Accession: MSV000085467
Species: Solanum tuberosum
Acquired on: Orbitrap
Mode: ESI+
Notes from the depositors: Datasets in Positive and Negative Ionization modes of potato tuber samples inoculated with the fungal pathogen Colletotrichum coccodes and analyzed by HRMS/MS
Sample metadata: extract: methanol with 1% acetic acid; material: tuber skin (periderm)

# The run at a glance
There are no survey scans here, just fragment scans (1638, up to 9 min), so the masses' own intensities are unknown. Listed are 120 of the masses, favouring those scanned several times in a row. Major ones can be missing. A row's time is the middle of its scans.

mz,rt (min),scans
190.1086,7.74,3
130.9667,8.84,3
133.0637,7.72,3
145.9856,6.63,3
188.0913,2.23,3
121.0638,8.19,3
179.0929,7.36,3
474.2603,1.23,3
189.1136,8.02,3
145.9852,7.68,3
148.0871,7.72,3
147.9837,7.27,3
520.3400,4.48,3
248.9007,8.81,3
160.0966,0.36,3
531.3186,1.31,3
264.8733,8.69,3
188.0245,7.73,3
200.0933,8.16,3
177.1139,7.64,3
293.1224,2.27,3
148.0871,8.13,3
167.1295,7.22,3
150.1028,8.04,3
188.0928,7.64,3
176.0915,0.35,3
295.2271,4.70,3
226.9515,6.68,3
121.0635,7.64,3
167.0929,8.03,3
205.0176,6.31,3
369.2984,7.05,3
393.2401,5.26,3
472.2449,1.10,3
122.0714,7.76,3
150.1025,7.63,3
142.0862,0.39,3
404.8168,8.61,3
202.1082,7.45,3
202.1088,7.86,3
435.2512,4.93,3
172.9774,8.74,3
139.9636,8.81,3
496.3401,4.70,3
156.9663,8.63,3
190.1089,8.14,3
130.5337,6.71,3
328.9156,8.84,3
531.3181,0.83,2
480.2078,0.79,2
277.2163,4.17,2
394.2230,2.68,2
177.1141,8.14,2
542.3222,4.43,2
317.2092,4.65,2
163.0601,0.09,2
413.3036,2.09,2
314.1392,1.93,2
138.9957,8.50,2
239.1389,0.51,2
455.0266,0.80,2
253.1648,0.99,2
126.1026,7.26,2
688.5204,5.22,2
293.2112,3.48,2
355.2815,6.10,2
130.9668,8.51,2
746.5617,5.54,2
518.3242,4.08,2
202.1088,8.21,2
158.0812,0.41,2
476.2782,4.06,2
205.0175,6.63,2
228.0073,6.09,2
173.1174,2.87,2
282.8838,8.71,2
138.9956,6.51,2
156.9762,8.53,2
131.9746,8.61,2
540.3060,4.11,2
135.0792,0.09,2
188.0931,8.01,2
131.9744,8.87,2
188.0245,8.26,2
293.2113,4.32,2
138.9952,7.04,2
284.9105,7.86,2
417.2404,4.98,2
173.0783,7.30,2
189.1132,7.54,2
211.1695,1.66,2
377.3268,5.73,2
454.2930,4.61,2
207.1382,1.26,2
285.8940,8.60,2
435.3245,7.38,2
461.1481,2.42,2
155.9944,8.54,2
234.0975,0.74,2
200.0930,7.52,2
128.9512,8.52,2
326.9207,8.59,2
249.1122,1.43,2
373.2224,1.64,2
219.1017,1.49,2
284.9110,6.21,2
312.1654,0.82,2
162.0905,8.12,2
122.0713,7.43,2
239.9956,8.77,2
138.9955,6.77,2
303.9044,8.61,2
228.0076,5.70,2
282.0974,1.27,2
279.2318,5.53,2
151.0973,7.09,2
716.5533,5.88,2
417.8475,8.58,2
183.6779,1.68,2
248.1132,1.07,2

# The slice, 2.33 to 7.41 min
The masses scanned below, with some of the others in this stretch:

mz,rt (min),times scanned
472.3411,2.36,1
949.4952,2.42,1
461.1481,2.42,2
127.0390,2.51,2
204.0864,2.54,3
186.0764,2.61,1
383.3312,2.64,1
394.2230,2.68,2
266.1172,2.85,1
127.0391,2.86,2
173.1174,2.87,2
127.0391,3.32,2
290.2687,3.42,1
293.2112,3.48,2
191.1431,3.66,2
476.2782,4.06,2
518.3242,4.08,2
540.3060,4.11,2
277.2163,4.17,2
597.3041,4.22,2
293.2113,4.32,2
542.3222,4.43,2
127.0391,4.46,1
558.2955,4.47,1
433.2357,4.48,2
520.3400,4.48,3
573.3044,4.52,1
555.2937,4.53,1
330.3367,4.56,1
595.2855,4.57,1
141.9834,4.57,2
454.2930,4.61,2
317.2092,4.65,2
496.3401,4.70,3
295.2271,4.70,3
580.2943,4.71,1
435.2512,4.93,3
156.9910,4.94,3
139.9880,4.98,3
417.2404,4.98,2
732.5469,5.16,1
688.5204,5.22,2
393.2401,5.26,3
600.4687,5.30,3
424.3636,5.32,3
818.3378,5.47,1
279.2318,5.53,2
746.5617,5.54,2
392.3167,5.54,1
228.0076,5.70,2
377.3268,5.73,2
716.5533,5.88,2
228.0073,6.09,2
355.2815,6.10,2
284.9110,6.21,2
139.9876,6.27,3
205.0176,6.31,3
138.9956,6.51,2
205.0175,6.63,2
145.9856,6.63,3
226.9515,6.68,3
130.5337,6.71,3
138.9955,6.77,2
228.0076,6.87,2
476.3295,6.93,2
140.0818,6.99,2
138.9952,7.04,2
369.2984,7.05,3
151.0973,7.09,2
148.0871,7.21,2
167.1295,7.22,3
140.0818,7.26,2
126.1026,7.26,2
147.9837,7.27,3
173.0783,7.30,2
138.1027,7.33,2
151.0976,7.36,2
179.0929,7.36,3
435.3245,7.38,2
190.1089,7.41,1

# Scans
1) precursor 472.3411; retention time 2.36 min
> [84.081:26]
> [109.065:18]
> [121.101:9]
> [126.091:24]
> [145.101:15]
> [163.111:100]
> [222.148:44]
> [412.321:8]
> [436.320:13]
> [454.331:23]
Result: Composition C29H46NO4+; not identified further. Class: Steroids and steroid derivatives.
Assigned peaks:
84.081 C5H10N+
109.065 C7H9O+
121.101 C9H13+
126.091 C7H12NO+
145.101 C11H13+
163.111 C11H15O+
222.148 C13H20NO2+
412.321 C27H42NO2+ loss of C2H4O2
436.320 C29H42NO2+ loss of 2 H2O
454.331 C29H44NO3+ loss of H2O

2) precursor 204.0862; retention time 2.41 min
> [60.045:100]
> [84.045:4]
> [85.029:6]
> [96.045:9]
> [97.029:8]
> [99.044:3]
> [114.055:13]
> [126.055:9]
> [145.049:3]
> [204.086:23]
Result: Composition C8H14NO5+; not identified further.
Assigned peaks:
60.045 C2H6NO+
84.045 C4H6NO+
85.029 C4H5O2+
96.045 C5H6NO+
97.029 C5H5O2+
114.055 C5H8NO2+ loss of C3H6O3
126.055 C6H8NO2+ loss of C2H6O3
204.086 precursor

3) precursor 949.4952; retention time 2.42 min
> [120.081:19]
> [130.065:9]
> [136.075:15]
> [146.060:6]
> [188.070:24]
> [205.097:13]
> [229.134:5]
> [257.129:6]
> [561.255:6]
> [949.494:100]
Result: Small ions: 130.065 C9H8N+, 120.081 C8H10N+.

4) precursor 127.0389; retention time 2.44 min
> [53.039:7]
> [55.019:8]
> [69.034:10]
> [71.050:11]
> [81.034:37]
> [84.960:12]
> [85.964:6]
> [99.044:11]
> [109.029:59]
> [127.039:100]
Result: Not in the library, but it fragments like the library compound (Cc1cc(O)c(C)o1) offset by +13.9793 = +O -H2. Likely C6H6O3, observed as [M+H]+. The link is tentative.
Assigned peaks:
55.019 C3H3O+ loss of C3H4O2
69.034 C4H5O+ loss of C2H2O2
71.050 C4H7O+ loss of C2O2
81.034 C5H5O+ loss of CH2O2
99.044 C5H7O2+ loss of CO
109.029 C6H5O2+ loss of H2O
127.039 precursor

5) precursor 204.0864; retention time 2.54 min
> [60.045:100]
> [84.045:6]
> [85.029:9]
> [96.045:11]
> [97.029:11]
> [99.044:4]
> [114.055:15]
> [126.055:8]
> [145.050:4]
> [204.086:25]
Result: Composition C8H14NO5+; not identified further. Class: Organooxygen compounds.
Assigned peaks:
60.045 C2H6NO+
84.045 C4H6NO+
85.029 C4H5O2+
96.045 C5H6NO+
97.029 C5H5O2+
99.044 C5H7O2+
114.055 C5H8NO2+ loss of C3H6O3
126.055 C6H8NO2+ loss of C2H6O3
204.086 precursor

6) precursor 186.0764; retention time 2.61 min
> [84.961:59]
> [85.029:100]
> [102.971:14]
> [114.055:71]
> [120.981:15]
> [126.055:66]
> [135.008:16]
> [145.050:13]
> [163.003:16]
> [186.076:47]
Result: Mass differences fit C2H4O2 to 126.055. Ranked ion formulas (unconfirmed): C8H12NO4+ 0.56. The first would be C8H11NO4 as [M+H]+. Assuming C8H12NO4+: fragment formulas: 145.050 C6H9O4+, 126.055 C6H8NO2+, 114.055 C5H8NO2+, 85.029 C4H5O2+.

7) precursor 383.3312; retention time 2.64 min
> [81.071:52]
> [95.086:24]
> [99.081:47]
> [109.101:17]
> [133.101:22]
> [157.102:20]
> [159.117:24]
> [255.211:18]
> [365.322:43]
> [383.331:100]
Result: Composition C27H43O+; not identified further. Class: Steroids and steroid derivatives.
Assigned peaks:
81.071 C6H9+
95.086 C7H11+
99.081 C6H11O+
109.101 C8H13+
133.101 C10H13+
157.102 C12H13+
159.117 C12H15+
255.211 C19H27+
365.322 C27H41+ loss of H2O
383.331 precursor
Possible structures for C27H42O [M+H]+ (probability):
CC(C)=CCC=C(C)C1CCC2C3CC=C4CC(O)CCC4(C)C3CCC12C, p=0.19
none of these, p=0.81

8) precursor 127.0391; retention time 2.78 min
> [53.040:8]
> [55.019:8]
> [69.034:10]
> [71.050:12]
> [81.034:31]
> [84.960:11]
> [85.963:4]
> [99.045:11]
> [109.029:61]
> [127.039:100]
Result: Level 3: related to the [M+H-H2O]+ ion of 3,4-dihydroxyphenylglycol, OCC(O)c1ccc(O)c(O)c1, with -C2H2 (-26.0157 Da). That gives C6H7O3+. Treat the relationship as a lead only.
Assigned peaks:
53.040 C4H5+ loss of C2H2O3
69.034 C4H5O+ loss of C2H2O2
71.050 C4H7O+ loss of C2O2
81.034 C5H5O+ loss of CH2O2
99.045 C5H7O2+ loss of CO
109.029 C6H5O2+ loss of H2O
127.039 precursor

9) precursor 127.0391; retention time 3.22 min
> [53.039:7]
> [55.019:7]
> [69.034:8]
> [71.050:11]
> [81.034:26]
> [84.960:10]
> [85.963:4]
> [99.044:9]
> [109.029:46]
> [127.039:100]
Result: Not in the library, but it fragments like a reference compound (Cc1cc(O)c(C)o1) offset by +13.9793 = +O -H2. Formula C6H6O3, [M+H]+. The link is tentative.
Assigned peaks:
55.019 C3H3O+ loss of C3H4O2
69.034 C4H5O+ loss of C2H2O2
71.050 C4H7O+ loss of C2O2
81.034 C5H5O+ loss of CH2O2
99.044 C5H7O2+ loss of CO
109.029 C6H5O2+ loss of H2O
127.039 precursor

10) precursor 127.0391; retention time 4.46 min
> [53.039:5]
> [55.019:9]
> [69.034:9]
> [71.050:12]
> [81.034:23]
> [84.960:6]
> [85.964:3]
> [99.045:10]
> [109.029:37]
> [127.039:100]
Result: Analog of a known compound (Cc1cc(O)c(C)o1); mass difference +13.9793, +O -H2. So [M+H]+ of C6H6O3. The scaffold is a hypothesis.
Assigned peaks:
55.019 C3H3O+ loss of C3H4O2
69.034 C4H5O+ loss of C2H2O2
71.050 C4H7O+ loss of C2O2
81.034 C5H5O+ loss of CH2O2
99.045 C5H7O2+ loss of CO
109.029 C6H5O2+ loss of H2O
127.039 precursor

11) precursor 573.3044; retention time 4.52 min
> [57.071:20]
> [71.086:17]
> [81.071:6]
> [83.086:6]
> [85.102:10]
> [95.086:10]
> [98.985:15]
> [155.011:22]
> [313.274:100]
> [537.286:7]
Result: Probably LPI 16:0, C25H49O12P, as [M+H]+.
Assigned peaks:
57.071 C4H9+
71.086 C5H11+
81.071 C6H9+
83.086 C6H11+
85.102 C6H13+
95.086 C7H11+
98.985 H4O4P+
155.011 C3H8O5P+
313.274 C19H37O3+
537.286 C25H46O10P+ loss of 2 H2O

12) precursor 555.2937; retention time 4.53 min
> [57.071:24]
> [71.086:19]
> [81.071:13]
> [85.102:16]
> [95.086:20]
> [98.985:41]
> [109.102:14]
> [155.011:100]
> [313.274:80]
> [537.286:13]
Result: Elutes with scan 11, and together they fit one molecule, C25H49O12P, as [M+H]+ there and [M+H-H2O]+ here. Probably LPI 16:0, C25H49O12P, as [M+H-H2O]+.
Assigned peaks:
57.071 C4H9+
71.086 C5H11+
81.071 C6H9+
85.102 C6H13+
95.086 C7H11+
98.985 H4O4P+
109.102 C8H13+
155.011 C3H8O5P+
313.274 C19H37O3+

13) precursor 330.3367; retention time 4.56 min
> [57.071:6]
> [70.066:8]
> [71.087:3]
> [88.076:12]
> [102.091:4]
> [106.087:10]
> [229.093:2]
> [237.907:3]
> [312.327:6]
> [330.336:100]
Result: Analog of 2,2'-(Tetradecylimino)diethanol (CCCCCCCCCCCCCCN(CCO)CCO); mass difference +28.0313, +C2H4. That gives C20H43NO2 ([M+H]+). Likely change: C2H4 more (chain two carbons longer, or two methyls). The scaffold is a hypothesis.
Assigned peaks:
57.071 C4H9+
70.066 C4H8N+
71.087 C5H11+
88.076 C4H10NO+
102.091 C5H12NO+
106.087 C4H12NO2+
312.327 C20H42NO+ loss of H2O
330.336 precursor

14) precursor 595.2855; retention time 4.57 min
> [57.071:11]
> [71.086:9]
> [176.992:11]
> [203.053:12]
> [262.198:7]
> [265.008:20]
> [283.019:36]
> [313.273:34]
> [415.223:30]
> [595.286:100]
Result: Appears at about the same time as scan 11, and together they fit one molecule, C25H49O12P, as [M+H]+ there and [M+Na]+ here. Probably LPI 16:0, C25H49O12P, as [M+Na]+.
Assigned peaks:
57.071 C4H9+
71.086 C5H11+
176.992 C3H7NaO5P+
203.053 C6H12NaO6+
265.008 C6H11NaO8P+
283.019 C6H13NaO9P+
313.273 C19H37O3+
415.223 C19H37NaO6P+
595.286 precursor

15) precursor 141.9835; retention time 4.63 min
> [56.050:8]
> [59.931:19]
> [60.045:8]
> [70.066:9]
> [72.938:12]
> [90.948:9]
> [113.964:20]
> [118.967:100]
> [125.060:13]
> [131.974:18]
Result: Probably not a sample metabolite as such: chromium adduct ion, CrC2H6N2O2+.

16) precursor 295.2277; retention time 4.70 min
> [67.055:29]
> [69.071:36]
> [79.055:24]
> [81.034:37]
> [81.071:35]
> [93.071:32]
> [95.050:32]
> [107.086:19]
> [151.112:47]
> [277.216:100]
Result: Probably FA 18:3;O, C18H30O3, as [M+H]+.
Assigned peaks:
67.055 C5H7+
69.071 C5H9+
79.055 C6H7+
81.034 C5H5O+
81.071 C6H9+
93.071 C7H9+
95.050 C6H7O+
107.086 C8H11+
151.112 C10H15O+
277.216 C18H29O2+ loss of H2O

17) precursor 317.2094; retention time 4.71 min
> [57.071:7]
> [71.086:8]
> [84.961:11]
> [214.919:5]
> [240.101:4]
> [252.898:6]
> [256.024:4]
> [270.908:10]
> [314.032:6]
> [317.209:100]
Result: Comes out with scan 16, and together they fit one molecule, C18H30O3, as [M+H]+ there and [M+Na]+ here. So this ion is probably C18H30NaO3+.

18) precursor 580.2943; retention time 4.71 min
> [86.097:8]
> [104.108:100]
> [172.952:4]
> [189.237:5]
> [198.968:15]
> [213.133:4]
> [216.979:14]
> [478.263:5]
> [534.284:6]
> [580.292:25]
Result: Small ions: 104.108 C5H14NO+, 86.097 C5H12N+.

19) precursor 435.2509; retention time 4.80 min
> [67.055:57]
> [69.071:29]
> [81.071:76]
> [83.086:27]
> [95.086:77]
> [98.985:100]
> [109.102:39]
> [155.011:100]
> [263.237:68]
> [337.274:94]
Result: A weak lead: LPA 18:2, C21H39O7P, [M+H]+.
Assigned peaks:
67.055 C5H7+
69.071 C5H9+
81.071 C6H9+
83.086 C6H11+
95.086 C7H11+
98.985 H4O4P+
109.102 C8H13+
155.011 C3H8O5P+
263.237 C18H31O+
337.274 C21H37O3+ loss of H3PO4

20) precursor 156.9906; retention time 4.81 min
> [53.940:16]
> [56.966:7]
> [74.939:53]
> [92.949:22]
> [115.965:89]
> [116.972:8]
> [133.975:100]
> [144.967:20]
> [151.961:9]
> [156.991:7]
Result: Likely inorganic or metal-containing ion.

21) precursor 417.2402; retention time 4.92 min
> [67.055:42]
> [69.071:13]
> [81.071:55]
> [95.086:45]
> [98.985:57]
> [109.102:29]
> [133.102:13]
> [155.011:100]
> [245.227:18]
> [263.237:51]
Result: Elutes with scan 19, and together they fit one molecule, C21H39O7P, as [M+H]+ there and [M+H-H2O]+ here. So this ion is probably C21H38O6P+.
Assigned peaks:
67.055 C5H7+
69.071 C5H9+
81.071 C6H9+
95.086 C7H11+
98.985 H4O4P+
109.102 C8H13+
133.102 C10H13+
155.011 C3H8O5P+
245.227 C18H29+
263.237 C18H31O+
Possible structures for C21H37O6P [M+H]+ (probability):
CPA(18:2(9Z,12Z)/0:0), CCCCCC=CCC=CCCCCCCCC(=O)OCC1COP(=O)(O)O1, p=0.43
none of these, p=0.57

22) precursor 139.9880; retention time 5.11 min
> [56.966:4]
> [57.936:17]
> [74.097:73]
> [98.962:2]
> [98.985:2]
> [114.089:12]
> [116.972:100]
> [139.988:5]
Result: Likely inorganic or metal-containing ion. A better scan would help confirm this.

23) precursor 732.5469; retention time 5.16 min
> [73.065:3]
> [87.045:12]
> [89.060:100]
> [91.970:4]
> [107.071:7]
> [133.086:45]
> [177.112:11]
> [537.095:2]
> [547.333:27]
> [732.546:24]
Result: [M+NH4]+ of C36H74O13; a weak lead is CCCCCCCCCCCCOCCOCCOCCOCCOCCOCCOCCOCCOCCOCCOCCOCCO or something close to it. Class: Organooxygen compounds.
Assigned peaks:
87.045 C4H7O2+
89.060 C4H9O2+
107.071 C4H11O3+
133.086 C6H13O3+
177.112 C8H17O4+
547.333 C24H51O13+
732.546 precursor

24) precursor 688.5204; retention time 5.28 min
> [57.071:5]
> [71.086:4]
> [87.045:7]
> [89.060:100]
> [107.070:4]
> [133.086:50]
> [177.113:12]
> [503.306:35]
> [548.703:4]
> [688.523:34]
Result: C34H74NO12+; most likely C34H70O12 as [M+NH4]+. No structure assigned. Class: Organooxygen compounds.
Assigned peaks:
57.071 C4H9+
87.045 C4H7O2+
89.060 C4H9O2+
107.070 C4H11O3+
133.086 C6H13O3+
177.113 C8H17O4+
503.306 C22H47O12+
688.523 precursor
Possible structures for C34H70O12 [M+NH4]+ (probability):
CCCCCCCCCCCCOCCOCCOCCOCCOCCOCCOCCOCCOCCOCCOCCO, p=0.31
CCCCCCCCCCC(C)OCCOCCOCCOCCOCCOCCOCCOCCOCCOCCOCCO (in silico), p=0.04
none of these, p=0.65

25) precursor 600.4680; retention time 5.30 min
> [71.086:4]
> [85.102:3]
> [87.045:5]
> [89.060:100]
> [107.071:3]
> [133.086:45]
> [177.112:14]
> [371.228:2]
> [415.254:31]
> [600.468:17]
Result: [M+NH4]+ of C30H62O10; probably Polidocanol, CCCCCCCCCCCCOCCOCCOCCOCCOCCOCCOCCOCCOCCO or a near isomer. Class: Organooxygen compounds.
Assigned peaks:
87.045 C4H7O2+
89.060 C4H9O2+
133.086 C6H13O3+
177.112 C8H17O4+
415.254 C18H39O10+
600.468 precursor

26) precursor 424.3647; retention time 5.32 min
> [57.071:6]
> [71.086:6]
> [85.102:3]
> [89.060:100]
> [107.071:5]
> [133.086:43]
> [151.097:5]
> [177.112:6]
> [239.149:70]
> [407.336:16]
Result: [M+NH4]+ of C22H46O6; probably Laureth-5, CCCCCCCCCCCCOCCOCCOCCOCCOCCO or a near isomer. Class: Organooxygen compounds.
Assigned peaks:
57.071 C4H9+
71.086 C5H11+
107.071 C4H11O3+
151.097 C6H15O4+
239.149 C10H23O6+
407.336 C22H47O6+ loss of NH3
Possible structures for C22H46O6 [M+NH4]+ (probability):
Laureth-5, CCCCCCCCCCCCOCCOCCOCCOCCOCCO, p=0.48
CCCCCCCCCCC(C)OCCOCCOCCOCCOCCO, p=0.17
CCCCCCCCCC(CC)OCCOCCOCCOCCOCCO, p=0.09
CCCCCCCC(CCCC)OCCOCCOCCOCCOCCO, p=0.04
none of these, p=0.22

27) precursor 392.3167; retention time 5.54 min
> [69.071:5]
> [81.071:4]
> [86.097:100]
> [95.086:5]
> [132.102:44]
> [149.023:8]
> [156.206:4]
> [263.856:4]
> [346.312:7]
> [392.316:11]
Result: C24H42NO3+; most likely C24H41NO3 as [M+H]+. No structure assigned. Class: Carboxylic acids and derivatives.
Assigned peaks:
69.071 C5H9+
81.071 C6H9+
86.097 C5H12N+
95.086 C7H11+
132.102 C6H14NO2+
149.023 C8H5O3+
346.312 C23H40NO+ loss of CH2O2
392.316 precursor

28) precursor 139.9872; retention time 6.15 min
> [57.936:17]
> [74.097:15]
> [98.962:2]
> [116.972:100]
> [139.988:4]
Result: Likely inorganic or metal-containing ion.

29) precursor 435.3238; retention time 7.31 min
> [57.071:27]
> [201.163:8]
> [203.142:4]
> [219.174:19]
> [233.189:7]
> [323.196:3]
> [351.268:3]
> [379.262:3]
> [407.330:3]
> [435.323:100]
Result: Mass differences fit CO to 407.330, C4H8 to 379.262. Small ions: 57.071 C4H9+. Ranked ion formulas (unconfirmed): C23H48O5P+ 0.36; C30H43O2+ 0.29; C25H43N2O4+ 0.18.

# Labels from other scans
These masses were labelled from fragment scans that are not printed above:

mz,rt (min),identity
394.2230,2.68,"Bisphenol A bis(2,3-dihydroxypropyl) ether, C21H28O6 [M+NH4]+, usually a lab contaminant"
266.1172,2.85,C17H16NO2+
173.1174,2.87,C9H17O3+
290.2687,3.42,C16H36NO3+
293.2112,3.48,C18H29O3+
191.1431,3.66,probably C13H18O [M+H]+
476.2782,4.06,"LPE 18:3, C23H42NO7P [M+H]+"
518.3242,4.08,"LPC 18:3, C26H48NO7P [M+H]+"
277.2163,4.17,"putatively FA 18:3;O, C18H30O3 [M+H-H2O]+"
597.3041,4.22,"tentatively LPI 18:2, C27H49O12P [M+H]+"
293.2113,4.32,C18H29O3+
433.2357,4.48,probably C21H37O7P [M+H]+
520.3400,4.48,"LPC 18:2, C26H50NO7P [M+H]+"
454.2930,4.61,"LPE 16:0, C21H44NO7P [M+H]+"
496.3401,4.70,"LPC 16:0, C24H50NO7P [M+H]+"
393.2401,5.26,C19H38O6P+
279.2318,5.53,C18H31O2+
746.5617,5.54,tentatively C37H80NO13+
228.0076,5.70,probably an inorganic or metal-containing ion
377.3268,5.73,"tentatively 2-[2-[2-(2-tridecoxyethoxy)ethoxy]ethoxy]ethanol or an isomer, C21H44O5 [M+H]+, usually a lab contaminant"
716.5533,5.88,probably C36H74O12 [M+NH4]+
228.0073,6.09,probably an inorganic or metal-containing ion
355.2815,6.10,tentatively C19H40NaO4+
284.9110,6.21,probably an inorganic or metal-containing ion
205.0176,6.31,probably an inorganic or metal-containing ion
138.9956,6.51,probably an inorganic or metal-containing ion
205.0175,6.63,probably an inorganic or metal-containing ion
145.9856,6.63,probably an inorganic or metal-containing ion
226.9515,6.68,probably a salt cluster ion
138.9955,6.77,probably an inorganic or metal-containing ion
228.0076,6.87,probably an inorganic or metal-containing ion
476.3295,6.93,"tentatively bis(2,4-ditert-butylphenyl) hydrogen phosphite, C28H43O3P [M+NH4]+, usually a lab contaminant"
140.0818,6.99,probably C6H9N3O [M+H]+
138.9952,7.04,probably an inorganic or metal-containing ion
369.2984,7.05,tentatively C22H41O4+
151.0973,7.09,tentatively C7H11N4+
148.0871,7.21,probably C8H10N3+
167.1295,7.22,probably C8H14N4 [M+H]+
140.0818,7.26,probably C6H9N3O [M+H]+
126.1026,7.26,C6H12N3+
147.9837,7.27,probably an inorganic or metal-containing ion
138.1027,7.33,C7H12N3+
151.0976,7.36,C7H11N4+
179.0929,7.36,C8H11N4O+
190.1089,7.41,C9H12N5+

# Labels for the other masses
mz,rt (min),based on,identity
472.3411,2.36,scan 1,C29H46NO4+
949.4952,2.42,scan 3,unlabelled
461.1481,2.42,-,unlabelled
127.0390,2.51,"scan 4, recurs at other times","probably C6H6O3 [M+H]+ (perhaps background, or a peak's tail)"
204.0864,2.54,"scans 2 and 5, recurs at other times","C8H14NO5+ (perhaps background, or a peak's tail)"
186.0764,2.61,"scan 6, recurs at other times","unlabelled (perhaps background, or a peak's tail)"
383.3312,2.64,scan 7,C27H43O+
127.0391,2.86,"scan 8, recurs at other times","C6H7O3+ (perhaps background, or a peak's tail)"
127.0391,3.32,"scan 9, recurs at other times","probably C6H6O3 [M+H]+ (perhaps background, or a peak's tail)"
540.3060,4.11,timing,probably [M+Na]+ of the molecule that gives 518.3242 (LPC 18:3)
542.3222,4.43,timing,probably [M+Na]+ of the molecule that gives 520.3400 (LPC 18:2)
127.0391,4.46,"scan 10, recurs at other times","probably C6H6O3 [M+H]+ (perhaps background, or a peak's tail)"
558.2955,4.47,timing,probably [M+K]+ of the molecule that gives 520.3400 (LPC 18:2)
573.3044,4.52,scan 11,"likely LPI 16:0, C25H49O12P [M+H]+"
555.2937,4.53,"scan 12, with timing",probably [M+H-H2O]+ of the molecule that gives 573.3044 (likely LPI 16:0)
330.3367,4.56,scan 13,probably C20H43NO2 [M+H]+
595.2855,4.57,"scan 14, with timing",probably [M+Na]+ of the molecule that gives 573.3044 (likely LPI 16:0)
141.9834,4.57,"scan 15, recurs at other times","probably a chromium adduct ion (perhaps background, or a peak's tail)"
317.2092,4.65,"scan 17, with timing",probably [M+Na]+ of the molecule that gives 295.2271 (likely FA 18:3;O)
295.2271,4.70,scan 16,"likely FA 18:3;O, C18H30O3 [M+H]+"
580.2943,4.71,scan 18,unlabelled
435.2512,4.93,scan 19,"tentatively LPA 18:2, C21H39O7P [M+H]+"
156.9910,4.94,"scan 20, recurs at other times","probably an inorganic or metal-containing ion (perhaps background, or a peak's tail)"
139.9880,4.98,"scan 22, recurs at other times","probably an inorganic or metal-containing ion (perhaps background, or a peak's tail)"
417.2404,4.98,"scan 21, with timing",probably [M+H-H2O]+ of the molecule that gives 435.2512 (tentatively LPA 18:2)
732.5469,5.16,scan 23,"tentatively CCCCCCCCCCCCOCCOCCOCCOCCOCCOCCOCCOCCOCCOCCOCCOCCO or an isomer, C36H74O13 [M+NH4]+, usually a lab contaminant"
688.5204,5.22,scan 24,probably C34H70O12 [M+NH4]+
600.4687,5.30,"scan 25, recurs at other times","likely Polidocanol or an isomer, C30H62O10 [M+NH4]+, usually a lab contaminant (perhaps background, or a peak's tail)"
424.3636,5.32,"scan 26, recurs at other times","likely Laureth-5 or an isomer, C22H46O6 [M+NH4]+, usually a lab contaminant (perhaps background, or a peak's tail)"
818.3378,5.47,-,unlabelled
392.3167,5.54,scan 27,probably C24H41NO3 [M+H]+
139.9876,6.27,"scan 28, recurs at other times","probably an inorganic or metal-containing ion (perhaps background, or a peak's tail)"
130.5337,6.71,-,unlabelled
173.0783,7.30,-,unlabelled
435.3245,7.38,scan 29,unlabelled

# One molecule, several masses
- At 4.08 min, 2 masses probably come from one molecule, LPC 18:3 (C26H48NO7P): 518.3242 [M+H]+ and 540.3060 [M+Na]+.
- At 4.48 min, 3 masses probably come from one molecule, LPC 18:2 (C26H50NO7P): 520.3400 [M+H]+, 542.3222 [M+Na]+ and 558.2955 [M+K]+.
- At 4.52 min, 3 masses probably come from one molecule, likely LPI 16:0 (C25H49O12P): 573.3044 [M+H]+, 595.2855 [M+Na]+ and 555.2937 [M+H-H2O]+.
- At 4.70 min, 2 masses probably come from one molecule, likely FA 18:3;O (C18H30O3): 295.2271 [M+H]+ and 317.2092 [M+Na]+.
- At 4.93 min, 2 masses probably come from one molecule, tentatively LPA 18:2 (C21H39O7P): 435.2512 [M+H]+ and 417.2404 [M+H-H2O]+.